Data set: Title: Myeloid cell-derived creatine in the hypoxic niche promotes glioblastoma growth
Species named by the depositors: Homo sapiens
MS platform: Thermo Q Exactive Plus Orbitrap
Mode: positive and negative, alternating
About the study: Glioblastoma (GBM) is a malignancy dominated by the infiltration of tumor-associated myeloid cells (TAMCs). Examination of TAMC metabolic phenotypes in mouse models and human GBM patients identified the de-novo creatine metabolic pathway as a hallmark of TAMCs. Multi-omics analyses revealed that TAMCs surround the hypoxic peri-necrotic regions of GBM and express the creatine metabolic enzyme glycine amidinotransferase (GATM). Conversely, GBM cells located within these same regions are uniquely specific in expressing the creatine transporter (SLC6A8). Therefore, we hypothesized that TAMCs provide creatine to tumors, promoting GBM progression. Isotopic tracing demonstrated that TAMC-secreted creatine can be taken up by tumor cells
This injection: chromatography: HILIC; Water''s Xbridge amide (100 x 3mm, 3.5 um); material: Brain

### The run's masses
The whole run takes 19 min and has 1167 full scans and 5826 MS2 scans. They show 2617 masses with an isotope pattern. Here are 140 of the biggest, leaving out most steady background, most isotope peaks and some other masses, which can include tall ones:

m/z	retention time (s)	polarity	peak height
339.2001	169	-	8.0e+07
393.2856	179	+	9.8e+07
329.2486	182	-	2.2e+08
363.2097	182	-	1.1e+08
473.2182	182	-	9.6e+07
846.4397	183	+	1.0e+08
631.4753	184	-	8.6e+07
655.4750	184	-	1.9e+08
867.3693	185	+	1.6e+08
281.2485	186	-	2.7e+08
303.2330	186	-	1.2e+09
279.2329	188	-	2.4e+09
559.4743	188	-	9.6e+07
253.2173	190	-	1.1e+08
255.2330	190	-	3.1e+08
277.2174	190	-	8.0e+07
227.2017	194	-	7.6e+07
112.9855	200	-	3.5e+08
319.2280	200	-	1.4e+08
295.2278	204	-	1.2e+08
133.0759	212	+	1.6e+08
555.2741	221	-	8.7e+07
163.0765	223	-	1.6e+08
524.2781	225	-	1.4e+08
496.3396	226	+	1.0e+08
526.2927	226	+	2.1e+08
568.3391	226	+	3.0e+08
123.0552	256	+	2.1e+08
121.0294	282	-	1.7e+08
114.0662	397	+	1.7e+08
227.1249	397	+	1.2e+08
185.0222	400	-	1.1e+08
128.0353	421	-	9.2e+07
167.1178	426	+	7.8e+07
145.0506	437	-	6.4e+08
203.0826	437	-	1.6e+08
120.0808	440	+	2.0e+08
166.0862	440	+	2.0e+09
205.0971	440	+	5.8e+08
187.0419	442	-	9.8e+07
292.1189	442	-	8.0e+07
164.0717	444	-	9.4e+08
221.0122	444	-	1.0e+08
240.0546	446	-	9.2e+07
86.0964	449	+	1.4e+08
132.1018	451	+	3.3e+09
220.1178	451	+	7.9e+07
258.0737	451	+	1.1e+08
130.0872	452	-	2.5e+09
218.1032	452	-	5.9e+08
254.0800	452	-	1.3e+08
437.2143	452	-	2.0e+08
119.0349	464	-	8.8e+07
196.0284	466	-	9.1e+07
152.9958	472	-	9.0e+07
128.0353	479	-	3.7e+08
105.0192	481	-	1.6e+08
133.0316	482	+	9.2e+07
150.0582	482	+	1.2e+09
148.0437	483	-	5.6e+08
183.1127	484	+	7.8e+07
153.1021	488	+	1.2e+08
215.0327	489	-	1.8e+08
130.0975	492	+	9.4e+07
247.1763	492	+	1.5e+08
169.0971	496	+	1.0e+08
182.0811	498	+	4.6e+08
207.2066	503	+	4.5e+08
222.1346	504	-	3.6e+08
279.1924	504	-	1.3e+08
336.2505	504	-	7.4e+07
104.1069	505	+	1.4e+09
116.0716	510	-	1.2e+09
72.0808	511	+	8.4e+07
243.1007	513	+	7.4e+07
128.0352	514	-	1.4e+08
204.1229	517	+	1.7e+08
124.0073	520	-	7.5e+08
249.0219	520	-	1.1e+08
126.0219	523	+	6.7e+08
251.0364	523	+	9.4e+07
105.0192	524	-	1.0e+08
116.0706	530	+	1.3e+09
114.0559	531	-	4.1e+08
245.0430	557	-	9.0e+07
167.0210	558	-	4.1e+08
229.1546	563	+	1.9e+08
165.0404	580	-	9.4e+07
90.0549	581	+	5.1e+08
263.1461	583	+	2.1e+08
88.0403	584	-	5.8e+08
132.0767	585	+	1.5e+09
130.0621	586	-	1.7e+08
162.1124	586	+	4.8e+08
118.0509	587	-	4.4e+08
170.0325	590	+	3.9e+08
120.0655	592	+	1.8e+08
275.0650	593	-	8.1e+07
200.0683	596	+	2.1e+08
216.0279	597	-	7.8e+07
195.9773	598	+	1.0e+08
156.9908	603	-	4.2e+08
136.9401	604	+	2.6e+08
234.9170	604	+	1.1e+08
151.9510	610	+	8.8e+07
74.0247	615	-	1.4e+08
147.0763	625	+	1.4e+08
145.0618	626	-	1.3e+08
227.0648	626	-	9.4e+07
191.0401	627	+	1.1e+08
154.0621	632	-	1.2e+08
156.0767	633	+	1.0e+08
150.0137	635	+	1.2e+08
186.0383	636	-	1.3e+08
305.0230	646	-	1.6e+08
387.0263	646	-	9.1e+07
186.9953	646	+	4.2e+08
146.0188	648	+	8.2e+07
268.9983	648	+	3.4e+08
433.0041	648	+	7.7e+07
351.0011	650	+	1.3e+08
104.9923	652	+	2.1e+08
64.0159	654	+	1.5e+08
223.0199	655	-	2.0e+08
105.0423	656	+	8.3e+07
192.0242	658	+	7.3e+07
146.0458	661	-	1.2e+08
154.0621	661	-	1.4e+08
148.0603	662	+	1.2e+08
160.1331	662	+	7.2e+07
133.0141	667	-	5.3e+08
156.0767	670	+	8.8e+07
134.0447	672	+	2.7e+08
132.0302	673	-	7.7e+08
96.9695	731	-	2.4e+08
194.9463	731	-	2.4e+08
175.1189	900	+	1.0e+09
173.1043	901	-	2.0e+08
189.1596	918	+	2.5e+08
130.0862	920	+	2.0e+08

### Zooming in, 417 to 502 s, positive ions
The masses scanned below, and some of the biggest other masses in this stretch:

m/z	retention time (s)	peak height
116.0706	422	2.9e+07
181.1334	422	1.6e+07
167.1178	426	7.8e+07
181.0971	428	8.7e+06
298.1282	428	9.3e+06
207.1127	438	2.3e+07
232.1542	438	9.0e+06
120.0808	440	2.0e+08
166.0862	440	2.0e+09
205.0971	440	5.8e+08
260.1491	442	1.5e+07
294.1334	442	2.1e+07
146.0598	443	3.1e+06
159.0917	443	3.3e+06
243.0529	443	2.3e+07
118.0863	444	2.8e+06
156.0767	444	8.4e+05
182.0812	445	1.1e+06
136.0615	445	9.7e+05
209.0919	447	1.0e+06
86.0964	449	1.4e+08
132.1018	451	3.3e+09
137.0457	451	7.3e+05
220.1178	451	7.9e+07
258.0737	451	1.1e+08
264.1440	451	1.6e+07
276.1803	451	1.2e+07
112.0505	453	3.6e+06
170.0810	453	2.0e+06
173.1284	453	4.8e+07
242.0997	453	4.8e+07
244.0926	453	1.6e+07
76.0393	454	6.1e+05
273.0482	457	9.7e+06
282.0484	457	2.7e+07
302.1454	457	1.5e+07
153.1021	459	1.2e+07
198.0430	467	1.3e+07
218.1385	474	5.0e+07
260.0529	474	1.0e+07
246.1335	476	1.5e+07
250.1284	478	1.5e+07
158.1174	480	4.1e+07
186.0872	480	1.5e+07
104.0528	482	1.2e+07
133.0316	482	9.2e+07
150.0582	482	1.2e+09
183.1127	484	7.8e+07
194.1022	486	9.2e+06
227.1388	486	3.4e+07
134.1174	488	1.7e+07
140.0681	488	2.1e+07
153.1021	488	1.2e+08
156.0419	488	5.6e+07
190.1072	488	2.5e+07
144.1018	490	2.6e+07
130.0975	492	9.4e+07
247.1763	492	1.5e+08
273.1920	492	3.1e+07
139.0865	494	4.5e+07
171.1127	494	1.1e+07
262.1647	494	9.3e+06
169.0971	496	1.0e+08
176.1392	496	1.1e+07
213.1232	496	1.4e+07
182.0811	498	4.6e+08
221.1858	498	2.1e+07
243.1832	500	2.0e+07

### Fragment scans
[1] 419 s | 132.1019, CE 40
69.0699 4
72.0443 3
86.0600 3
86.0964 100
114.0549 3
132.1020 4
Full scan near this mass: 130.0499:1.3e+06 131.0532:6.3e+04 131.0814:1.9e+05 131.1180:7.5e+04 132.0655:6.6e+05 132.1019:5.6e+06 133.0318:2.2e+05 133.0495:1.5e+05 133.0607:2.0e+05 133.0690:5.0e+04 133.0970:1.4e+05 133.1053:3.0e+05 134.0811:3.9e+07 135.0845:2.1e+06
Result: Ion formula C6H14NO2+; adduct and structure open. Likely class: Carboxylic acids and derivatives.
Peak formulas, by exact mass: 132.1020 precursor; 86.0964 C5H12N+ loss of CH2O2

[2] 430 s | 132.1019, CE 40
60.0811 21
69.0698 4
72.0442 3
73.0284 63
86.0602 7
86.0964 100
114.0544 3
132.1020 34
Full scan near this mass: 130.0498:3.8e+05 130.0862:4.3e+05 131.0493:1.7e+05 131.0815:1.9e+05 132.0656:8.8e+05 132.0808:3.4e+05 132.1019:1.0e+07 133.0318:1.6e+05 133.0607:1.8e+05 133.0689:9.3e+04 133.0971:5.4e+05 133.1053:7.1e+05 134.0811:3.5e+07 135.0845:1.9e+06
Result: Ion formula C6H14NO2+; adduct and structure open.
Possible structures for C6H14NO2 [M]+ (probability): 46% 2-formyloxyethyl(trimethyl)azanium, C[N+](C)(C)CCOC=O; 54% other
Peak formulas, by exact mass: 132.1020 precursor; 86.0964 C5H12N+ loss of CH2O2; 86.0602 C4H8NO+ loss of C2H6O; 73.0284 C3H5O2+ loss of C3H9N; 69.0698 C5H9+ loss of CH5NO2; 60.0811 C3H10N+ loss of C3H4O2

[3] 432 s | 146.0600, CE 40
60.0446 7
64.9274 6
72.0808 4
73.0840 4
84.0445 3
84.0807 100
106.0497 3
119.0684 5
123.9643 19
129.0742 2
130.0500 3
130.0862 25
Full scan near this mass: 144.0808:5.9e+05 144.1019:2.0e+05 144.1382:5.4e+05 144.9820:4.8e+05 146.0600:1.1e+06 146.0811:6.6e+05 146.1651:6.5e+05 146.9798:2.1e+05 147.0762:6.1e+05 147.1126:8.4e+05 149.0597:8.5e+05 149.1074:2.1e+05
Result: Ion formula C9H8NO+; adduct and structure open. Possibly formed in the source. Much of the strong signal is not assigned to this ion. The spectrum may be mixed.

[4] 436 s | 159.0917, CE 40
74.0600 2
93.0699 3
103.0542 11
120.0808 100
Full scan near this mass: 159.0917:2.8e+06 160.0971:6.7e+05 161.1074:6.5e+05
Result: Ion formula C10H11N2+; adduct and structure open.
Possible structures for C10H10N2 [M+H]+ (probability): 14% 6-methyl-1H-1,4-benzodiazepine, Cc1cccc2c1C=NC=CN2; 9% 9-methyl-3H-pyrido[3,4-b]azepine, Cc1nccc2c1N=CCC=C2; 8% 2-phenyl-2,3-dihydropyrazine, C1=NCC(c2ccccc2)N=C1; 69% other
Peak formulas, by exact mass: 120.0808 C8H10N+ loss of C2HN; 103.0542 C8H7+ loss of C2H4N2

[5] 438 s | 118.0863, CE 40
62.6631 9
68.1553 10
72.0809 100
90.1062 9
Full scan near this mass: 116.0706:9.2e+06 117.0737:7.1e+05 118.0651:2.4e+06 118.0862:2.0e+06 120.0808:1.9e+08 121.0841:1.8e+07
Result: Ion formula C5H12NO2+; adduct and structure open. This scan alone may not settle the call. The spectrum may be mixed.
Peak formulas, by exact mass: 72.0809 C4H10N+ loss of CH2O2

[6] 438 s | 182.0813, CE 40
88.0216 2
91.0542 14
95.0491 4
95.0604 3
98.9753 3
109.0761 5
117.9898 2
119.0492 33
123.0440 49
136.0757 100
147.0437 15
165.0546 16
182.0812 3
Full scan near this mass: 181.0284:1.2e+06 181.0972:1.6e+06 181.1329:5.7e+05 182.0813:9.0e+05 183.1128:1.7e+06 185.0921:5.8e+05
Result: Tyrosine, C9H11NO3, [M+H]+, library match (level 2). SMILES NC(Cc1ccc(O)cc1)C(=O)O.
Peak formulas, by exact mass: 182.0812 precursor; 165.0546 C9H9O3+ loss of NH3; 147.0437 C9H7O2+ loss of H2O + NH3; 136.0757 C8H10NO+ loss of CH2O2; 123.0440 C7H7O2+ loss of C2H5NO; 119.0492 C8H7O+ loss of CH5NO2; 95.0491 C6H7O+ loss of C3H5NO2; 91.0542 C7H7+ loss of C2H5NO3

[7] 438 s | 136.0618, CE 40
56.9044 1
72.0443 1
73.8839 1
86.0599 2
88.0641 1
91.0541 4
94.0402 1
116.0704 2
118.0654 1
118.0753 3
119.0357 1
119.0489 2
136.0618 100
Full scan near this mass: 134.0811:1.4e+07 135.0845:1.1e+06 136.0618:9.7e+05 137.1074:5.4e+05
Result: Best ion formula, uncertain: C5H6N5+.

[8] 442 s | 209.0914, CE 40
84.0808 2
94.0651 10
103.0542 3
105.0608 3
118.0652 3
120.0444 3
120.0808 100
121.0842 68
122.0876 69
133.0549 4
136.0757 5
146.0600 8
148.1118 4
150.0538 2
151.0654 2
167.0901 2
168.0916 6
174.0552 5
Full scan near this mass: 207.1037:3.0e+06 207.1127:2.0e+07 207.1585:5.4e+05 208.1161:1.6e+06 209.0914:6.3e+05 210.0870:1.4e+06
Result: [M+H]+ of C10H12N2O3, probably Kynurenine, Nc1ccccc1C(=O)CC(N)C(=O)O. Much of the strong signal is not assigned to this ion.

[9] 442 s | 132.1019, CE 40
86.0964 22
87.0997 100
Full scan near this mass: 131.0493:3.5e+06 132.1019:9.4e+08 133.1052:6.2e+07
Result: C6H14NO2+; most likely C6H13NO2 as [M+H]+. No structure assigned. Much of the strong signal is not assigned to this ion.

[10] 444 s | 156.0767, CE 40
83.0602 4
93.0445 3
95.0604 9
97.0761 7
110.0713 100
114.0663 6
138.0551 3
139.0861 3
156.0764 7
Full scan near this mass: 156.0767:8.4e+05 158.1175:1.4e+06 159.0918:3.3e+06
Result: [M+H]+ of C6H9N3O2, probably histidine, NC(Cc1c[nH]cn1)C(=O)O. Likely class: Carboxylic acids and derivatives.
Possible structures for C6H9N3O2 [M+H]+ (probability): 88% histidine, NC(Cc1c[nH]cn1)C(=O)O; 12% other
Peak formulas, by exact mass: 156.0764 precursor; 114.0663 C4H8N3O+ loss of C2H2O; 110.0713 C5H8N3+ histidine immonium; 97.0761 C5H9N2+ loss of CHNO2; 95.0604 C5H7N2+ loss of CH3NO2; 83.0602 C4H7N2+ (*Cc1c[nH]cn1)

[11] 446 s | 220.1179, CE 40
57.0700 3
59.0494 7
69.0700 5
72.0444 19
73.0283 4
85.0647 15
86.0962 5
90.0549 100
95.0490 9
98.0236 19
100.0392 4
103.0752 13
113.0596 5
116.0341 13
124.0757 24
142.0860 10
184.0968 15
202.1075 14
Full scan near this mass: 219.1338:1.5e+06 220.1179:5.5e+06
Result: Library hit: pantothenic acid; C9H17NO5; [M+H]+; CC(C)(CO)C(O)C(=O)NCCC(=O)O. Class: Organic oxygen compounds / Organooxygen compounds.
Peak formulas, by exact mass: 202.1075 C9H16NO4+ loss of H2O; 184.0968 C9H14NO3+ loss of 2 H2O; 142.0860 C7H12NO2+ loss of C2H6O3; 124.0757 C7H10NO+; 116.0341 C4H6NO3+ (*C(=O)NCCC(=O)O); 113.0596 C6H9O2+; 103.0752 C5H11O2+ (*C(O)C(C)(C)CO); 100.0392 C4H6NO2+; 98.0236 C4H4NO2+; 95.0490 C6H7O+; 90.0549 C3H8NO2+; 86.0962 C5H12N+; 85.0647 C5H9O+; 73.0283 C3H5O2+; 72.0444 C3H6NO+; 69.0700 C5H9+; 59.0494 C3H7O+; 57.0700 C4H9+

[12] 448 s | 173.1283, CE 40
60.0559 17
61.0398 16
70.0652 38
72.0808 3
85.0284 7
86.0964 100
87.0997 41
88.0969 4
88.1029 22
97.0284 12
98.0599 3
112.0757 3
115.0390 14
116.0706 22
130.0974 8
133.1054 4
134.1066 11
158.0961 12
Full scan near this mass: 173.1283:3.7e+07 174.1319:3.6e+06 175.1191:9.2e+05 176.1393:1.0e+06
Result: Ion formula C8H17N2O2+; adduct and structure open.
Peak formulas, by exact mass: 116.0706 C5H10NO2+ loss of C3H7N; 86.0964 C5H12N+ loss of C3H5NO2; 85.0284 C4H5O2+ loss of C4H12N2; 70.0652 C4H8N+

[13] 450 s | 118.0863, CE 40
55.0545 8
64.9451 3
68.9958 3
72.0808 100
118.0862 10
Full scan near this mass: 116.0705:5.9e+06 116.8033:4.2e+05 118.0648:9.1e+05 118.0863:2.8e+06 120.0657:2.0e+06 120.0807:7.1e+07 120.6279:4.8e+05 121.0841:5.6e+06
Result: Ion formula C5H12NO2+; adduct and structure open. Likely class: Carboxylic acids and derivatives.
Peak formulas, by exact mass: 118.0862 precursor; 72.0808 C4H10N+ loss of CH2O2; 55.0545 C4H7+ loss of CH5NO2

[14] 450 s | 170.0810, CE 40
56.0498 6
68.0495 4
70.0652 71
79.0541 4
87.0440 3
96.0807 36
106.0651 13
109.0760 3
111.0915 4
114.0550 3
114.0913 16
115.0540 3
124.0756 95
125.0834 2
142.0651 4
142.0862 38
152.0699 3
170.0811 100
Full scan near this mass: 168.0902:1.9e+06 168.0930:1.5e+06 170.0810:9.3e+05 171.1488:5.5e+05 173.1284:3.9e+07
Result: Ion formula C8H12NO3+; adduct and structure open.
Possible structures for C8H11NO3 [M+H]+ (probability): 13% CC1OC(=O)C2CCCN2C1=O; 87% other
Peak formulas, by exact mass: 170.0811 precursor; 142.0862 C7H12NO2+ loss of CO; 124.0756 C7H10NO+ loss of CH2O2; 114.0913 C6H12NO+ loss of C2O2; 106.0651 C7H8N+ loss of CH2O2 + H2O; 96.0807 C6H10N+ loss of C2H2O3; 79.0541 C6H7+ loss of C2H5NO3; 70.0652 C4H8N+; 68.0495 C4H6N+; 56.0498 C3H6N+

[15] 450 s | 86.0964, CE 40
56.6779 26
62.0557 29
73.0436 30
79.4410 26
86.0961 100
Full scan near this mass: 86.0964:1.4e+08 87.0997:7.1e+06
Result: Comes out with scan 9, which has this ion among its fragments, so it may be a piece formed before the scan. From this scan alone: Best ion formula, uncertain: C5H12N+. Possibly formed in the source. Much of the strong signal is not assigned to this ion.

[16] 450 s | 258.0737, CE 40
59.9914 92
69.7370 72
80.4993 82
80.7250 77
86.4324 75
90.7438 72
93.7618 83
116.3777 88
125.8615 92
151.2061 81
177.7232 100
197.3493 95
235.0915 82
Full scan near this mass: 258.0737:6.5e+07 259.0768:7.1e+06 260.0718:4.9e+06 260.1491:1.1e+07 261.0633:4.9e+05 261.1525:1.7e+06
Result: Comes out with scan 11, and the two masses fit one molecule, C9H17NO5, as [M+H]+ there and [M+K]+ here. That would make the ion C9H17KNO5+.

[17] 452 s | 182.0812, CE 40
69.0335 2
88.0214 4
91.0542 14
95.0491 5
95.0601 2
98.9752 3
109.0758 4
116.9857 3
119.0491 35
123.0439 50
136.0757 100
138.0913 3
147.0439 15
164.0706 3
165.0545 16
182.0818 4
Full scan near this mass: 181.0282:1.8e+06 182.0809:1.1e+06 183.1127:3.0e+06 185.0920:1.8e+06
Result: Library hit: Tyrosine; C9H11NO3; [M+H]+; NC(Cc1ccc(O)cc1)C(=O)O.
Peak formulas, by exact mass: 182.0818 precursor; 165.0545 C9H9O3+ loss of NH3; 147.0439 C9H7O2+ loss of H2O + NH3; 136.0757 C8H10NO+ loss of CH2O2; 123.0439 C7H7O2+ loss of C2H5NO; 119.0491 C8H7O+ loss of CH5NO2; 95.0491 C6H7O+ loss of C3H5NO2; 91.0542 C7H7+ loss of C2H5NO3

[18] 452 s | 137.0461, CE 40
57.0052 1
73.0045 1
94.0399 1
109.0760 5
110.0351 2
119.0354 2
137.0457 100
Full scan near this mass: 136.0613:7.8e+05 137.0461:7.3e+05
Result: C5H5N4O+; most likely C5H4N4O as [M+H]+. No structure assigned.

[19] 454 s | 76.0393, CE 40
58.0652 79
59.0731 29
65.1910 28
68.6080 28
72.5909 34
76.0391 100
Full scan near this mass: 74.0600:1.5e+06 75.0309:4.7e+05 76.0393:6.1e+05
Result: Ion formula C2H6NO2+; adduct and structure open. Much of the strong signal is not assigned to this ion.

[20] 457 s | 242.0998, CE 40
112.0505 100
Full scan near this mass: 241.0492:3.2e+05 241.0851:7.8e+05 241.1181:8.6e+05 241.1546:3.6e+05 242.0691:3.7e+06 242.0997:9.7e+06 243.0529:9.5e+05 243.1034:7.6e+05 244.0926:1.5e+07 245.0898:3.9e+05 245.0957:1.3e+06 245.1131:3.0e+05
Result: Elutes with scan 11, and together they fit one molecule, C9H17NO5, as [M+H]+ there and [M+Na]+ here. That would make the ion C9H17NNaO5+.

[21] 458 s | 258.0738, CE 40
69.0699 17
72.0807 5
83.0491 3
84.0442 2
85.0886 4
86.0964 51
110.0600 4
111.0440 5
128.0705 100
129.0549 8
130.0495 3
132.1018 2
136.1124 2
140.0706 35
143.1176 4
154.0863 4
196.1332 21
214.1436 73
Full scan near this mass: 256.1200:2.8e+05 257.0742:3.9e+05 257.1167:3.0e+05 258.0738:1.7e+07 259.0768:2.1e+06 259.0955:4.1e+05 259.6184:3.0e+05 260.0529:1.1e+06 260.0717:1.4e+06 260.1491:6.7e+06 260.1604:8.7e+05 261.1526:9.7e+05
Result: Appears at about the same time as scan 11, and together they fit one molecule, C9H17NO5, as [M+H]+ there and [M+K]+ here. [M+K]+ of C9H17NO5, probably pantothenic acid, CC(C)(CO)C(O)C(=O)NCCC(=O)O. This ion alone may not settle the call.
Peak formulas, by exact mass: 154.0863 C8H12NO2+; 140.0706 C7H10NO2+; 129.0549 C6H9O3+; 128.0705 C6H10NO2+; 111.0440 C6H7O2+; 110.0600 C6H8NO+; 86.0964 C5H12N+; 72.0807 C4H10N+; 69.0699 C5H9+

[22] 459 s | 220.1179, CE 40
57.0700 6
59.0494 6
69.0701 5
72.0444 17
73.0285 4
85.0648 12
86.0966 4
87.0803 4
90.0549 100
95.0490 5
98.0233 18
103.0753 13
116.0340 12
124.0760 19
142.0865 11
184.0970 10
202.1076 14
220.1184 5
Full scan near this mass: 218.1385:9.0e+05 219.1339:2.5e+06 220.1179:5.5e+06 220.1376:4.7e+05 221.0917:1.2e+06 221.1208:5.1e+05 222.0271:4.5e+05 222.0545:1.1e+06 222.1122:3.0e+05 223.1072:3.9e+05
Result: Neutral formula C9H17NO5 ([M+H]+); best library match pantothenic acid, SMILES CC(C)(CO)C(O)C(=O)NCCC(=O)O. (Organic oxygen compounds / Organooxygen compounds).
Peak formulas, by exact mass: 220.1184 precursor; 202.1076 C9H16NO4+ loss of H2O; 184.0970 C9H14NO3+ loss of 2 H2O; 142.0865 C7H12NO2+ loss of C2H6O3; 124.0760 C7H10NO+; 116.0340 C4H6NO3+ (*C(=O)NCCC(=O)O); 103.0753 C5H11O2+ (*C(O)C(C)(C)CO); 98.0233 C4H4NO2+; 95.0490 C6H7O+; 90.0549 C3H8NO2+; 87.0803 C5H11O+; 86.0966 C5H12N+; 85.0648 C5H9O+; 73.0285 C3H5O2+; 72.0444 C3H6NO+; 69.0701 C5H9+; 59.0494 C3H7O+; 57.0700 C4H9+

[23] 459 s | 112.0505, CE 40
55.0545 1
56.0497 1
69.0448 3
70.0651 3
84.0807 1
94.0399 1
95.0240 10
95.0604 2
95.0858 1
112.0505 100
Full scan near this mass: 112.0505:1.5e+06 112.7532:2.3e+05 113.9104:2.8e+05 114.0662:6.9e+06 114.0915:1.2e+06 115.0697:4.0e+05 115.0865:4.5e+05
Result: [M+H]+ of C4H5N3O, probably Cytosine, N=c1ccnc(O)[nH]1.
Possible structures for C4H5N3O [M+H]+ (probability): 76% Cytosine, N=c1ccnc(O)[nH]1; 24% other
Peak formulas, by exact mass: 112.0505 precursor; 95.0240 C4H3N2O+ loss of NH3; 94.0399 C4H4N3+ loss of H2O; 69.0448 C3H5N2+ loss of HNCO; 56.0497 C3H6N+ loss of CN2O

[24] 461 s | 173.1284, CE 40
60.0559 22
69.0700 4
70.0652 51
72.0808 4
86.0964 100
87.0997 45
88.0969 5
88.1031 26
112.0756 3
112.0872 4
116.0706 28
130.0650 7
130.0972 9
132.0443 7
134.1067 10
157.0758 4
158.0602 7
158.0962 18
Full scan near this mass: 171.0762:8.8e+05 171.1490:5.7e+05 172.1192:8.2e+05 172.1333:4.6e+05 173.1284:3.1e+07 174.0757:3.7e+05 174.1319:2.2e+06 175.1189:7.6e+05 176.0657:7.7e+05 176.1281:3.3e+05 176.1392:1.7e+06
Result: Ion formula C8H17N2O2+; adduct and structure open.
Peak formulas, by exact mass: 116.0706 C5H10NO2+ loss of C3H7N; 86.0964 C5H12N+ loss of C3H5NO2; 72.0808 C4H10N+; 70.0652 C4H8N+

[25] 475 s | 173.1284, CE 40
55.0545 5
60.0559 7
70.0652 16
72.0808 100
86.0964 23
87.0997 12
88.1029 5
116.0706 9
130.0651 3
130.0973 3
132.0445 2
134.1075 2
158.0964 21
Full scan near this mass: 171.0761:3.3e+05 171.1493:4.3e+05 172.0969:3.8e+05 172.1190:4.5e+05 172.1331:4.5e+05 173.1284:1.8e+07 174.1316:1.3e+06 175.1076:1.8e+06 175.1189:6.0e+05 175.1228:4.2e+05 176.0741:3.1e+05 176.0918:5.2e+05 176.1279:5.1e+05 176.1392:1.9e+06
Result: C8H17N2O2+; most likely C8H16N2O2 as [M+H]+. No structure assigned.
Peak formulas, by exact mass: 116.0706 C5H10NO2+ loss of C3H7N; 86.0964 C5H12N+ loss of C3H5NO2; 72.0808 C4H10N+; 70.0652 C4H8N+; 55.0545 C4H7+

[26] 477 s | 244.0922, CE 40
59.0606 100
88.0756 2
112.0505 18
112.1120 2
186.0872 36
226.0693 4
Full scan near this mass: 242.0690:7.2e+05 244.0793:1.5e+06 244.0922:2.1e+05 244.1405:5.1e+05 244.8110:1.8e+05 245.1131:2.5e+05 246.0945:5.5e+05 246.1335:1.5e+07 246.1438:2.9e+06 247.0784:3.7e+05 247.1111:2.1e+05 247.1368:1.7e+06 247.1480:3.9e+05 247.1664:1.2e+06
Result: Small ions: 112.0505 C4H6N3O+, 59.0606 C2H7N2+. Ranked ion formulas (unconfirmed): C9H14N3O5+, score 0.40. The spectrum may be mixed.

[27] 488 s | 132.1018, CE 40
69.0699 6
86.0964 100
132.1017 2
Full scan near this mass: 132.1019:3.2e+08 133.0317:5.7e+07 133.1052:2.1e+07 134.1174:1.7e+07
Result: C6H14NO2+; most likely C6H13NO2 as [M+H]+. No structure assigned. Likely class: Carboxylic acids and derivatives.
Possible structures for C6H13NO2 [M+H]+ (probability): 36% Leucine, CC(C)CC(N)C(=O)O; 7% Isoleucine, CCC(C)C(N)C(=O)O; 57% other
Peak formulas, by exact mass: 132.1017 precursor; 86.0964 C5H12N+ loss of CH2O2; 69.0699 C5H9+ loss of CH5NO2

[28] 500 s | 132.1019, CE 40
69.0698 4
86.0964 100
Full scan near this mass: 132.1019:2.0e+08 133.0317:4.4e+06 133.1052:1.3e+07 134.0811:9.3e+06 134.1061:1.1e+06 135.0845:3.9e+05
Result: C6H14NO2+; most likely C6H13NO2 as [M+H]+. No structure assigned. Likely class: Carboxylic acids and derivatives.
Peak formulas, by exact mass: 86.0964 C5H12N+ loss of CH2O2; 69.0698 C5H9+ loss of CH5NO2

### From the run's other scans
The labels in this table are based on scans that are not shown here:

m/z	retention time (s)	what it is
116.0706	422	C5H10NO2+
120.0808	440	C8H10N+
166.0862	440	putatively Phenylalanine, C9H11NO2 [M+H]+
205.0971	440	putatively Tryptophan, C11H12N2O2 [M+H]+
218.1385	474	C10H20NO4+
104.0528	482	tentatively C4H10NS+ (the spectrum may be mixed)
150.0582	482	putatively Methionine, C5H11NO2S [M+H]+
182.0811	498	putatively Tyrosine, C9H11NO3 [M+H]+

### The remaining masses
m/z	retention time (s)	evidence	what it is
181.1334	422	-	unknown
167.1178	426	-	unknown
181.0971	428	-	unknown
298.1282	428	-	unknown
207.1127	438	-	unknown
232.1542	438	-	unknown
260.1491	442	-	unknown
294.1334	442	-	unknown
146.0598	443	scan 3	probably C9H8NO+ (the spectrum may be mixed)
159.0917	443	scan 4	C10H11N2+
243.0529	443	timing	probably [M+K]+ of the molecule that gives 205.0971 (putatively Tryptophan)
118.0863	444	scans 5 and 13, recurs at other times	probably C5H12NO2+ (the spectrum may be mixed) (perhaps background, or a peak's tail)
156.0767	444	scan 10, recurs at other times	likely histidine, C6H9N3O2 [M+H]+ (perhaps background, or a peak's tail)
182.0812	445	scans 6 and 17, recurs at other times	putatively Tyrosine, C9H11NO3 [M+H]+ (perhaps background, or a peak's tail)
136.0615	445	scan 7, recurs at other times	tentatively C5H6N5+ (perhaps background, or a peak's tail)
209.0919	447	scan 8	likely Kynurenine, C10H12N2O3 [M+H]+ (the spectrum may be mixed)
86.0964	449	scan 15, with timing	C5H12N+, probably an in-source fragment of the molecule that gives 132.1018 (C6H13NO2)
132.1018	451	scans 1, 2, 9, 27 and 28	probably C6H13NO2 [M+H]+ (the spectrum may be mixed)
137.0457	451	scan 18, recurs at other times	probably C5H4N4O [M+H]+ (perhaps background, or a peak's tail)
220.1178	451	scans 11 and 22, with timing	probably [M+H]+ of the molecule that gives 258.0737 (likely pantothenic acid)
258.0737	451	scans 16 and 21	likely pantothenic acid, C9H17NO5 [M+K]+
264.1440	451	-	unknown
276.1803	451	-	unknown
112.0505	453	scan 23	likely Cytosine, C4H5N3O [M+H]+
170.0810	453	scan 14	C8H12NO3+
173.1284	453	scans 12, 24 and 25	probably C8H16N2O2 [M+H]+
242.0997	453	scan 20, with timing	probably [M+Na]+ of the molecule that gives 258.0737 (likely pantothenic acid)
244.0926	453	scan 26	unknown
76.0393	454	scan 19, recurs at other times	probably C2H6NO2+ (the spectrum may be mixed) (perhaps background, or a peak's tail)
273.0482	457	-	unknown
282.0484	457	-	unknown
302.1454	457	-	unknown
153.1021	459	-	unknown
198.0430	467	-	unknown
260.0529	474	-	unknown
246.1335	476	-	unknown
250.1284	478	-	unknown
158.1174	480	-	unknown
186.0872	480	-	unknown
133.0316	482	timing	probably [M+H-NH3]+ of the molecule that gives 150.0582 (putatively Methionine)
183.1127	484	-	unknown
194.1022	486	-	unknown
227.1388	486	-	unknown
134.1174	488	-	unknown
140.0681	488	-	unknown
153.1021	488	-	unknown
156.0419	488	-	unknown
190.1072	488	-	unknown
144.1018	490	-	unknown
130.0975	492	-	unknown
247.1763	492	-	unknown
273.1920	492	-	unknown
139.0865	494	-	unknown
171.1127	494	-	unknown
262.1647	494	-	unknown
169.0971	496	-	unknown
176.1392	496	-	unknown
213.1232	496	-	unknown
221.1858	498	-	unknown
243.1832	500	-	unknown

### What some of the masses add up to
- At 440 s, 2 masses probably come from one molecule, putatively Tryptophan (C11H12N2O2): 205.0971 [M+H]+ and 243.0529 [M+K]+.
- At 451 s, 3 masses probably come from one molecule, likely pantothenic acid (C9H17NO5): 258.0737 [M+K]+, 220.1178 [M+H]+ and 242.0997 [M+Na]+.
- At 451 s, 2 masses probably come from one molecule, C6H13NO2: 132.1018 [M+H]+ and 86.0964 fragment.
- At 482 s, 2 masses probably come from one molecule, putatively Methionine (C5H11NO2S): 150.0582 [M+H]+ and 133.0316 [M+H-NH3]+.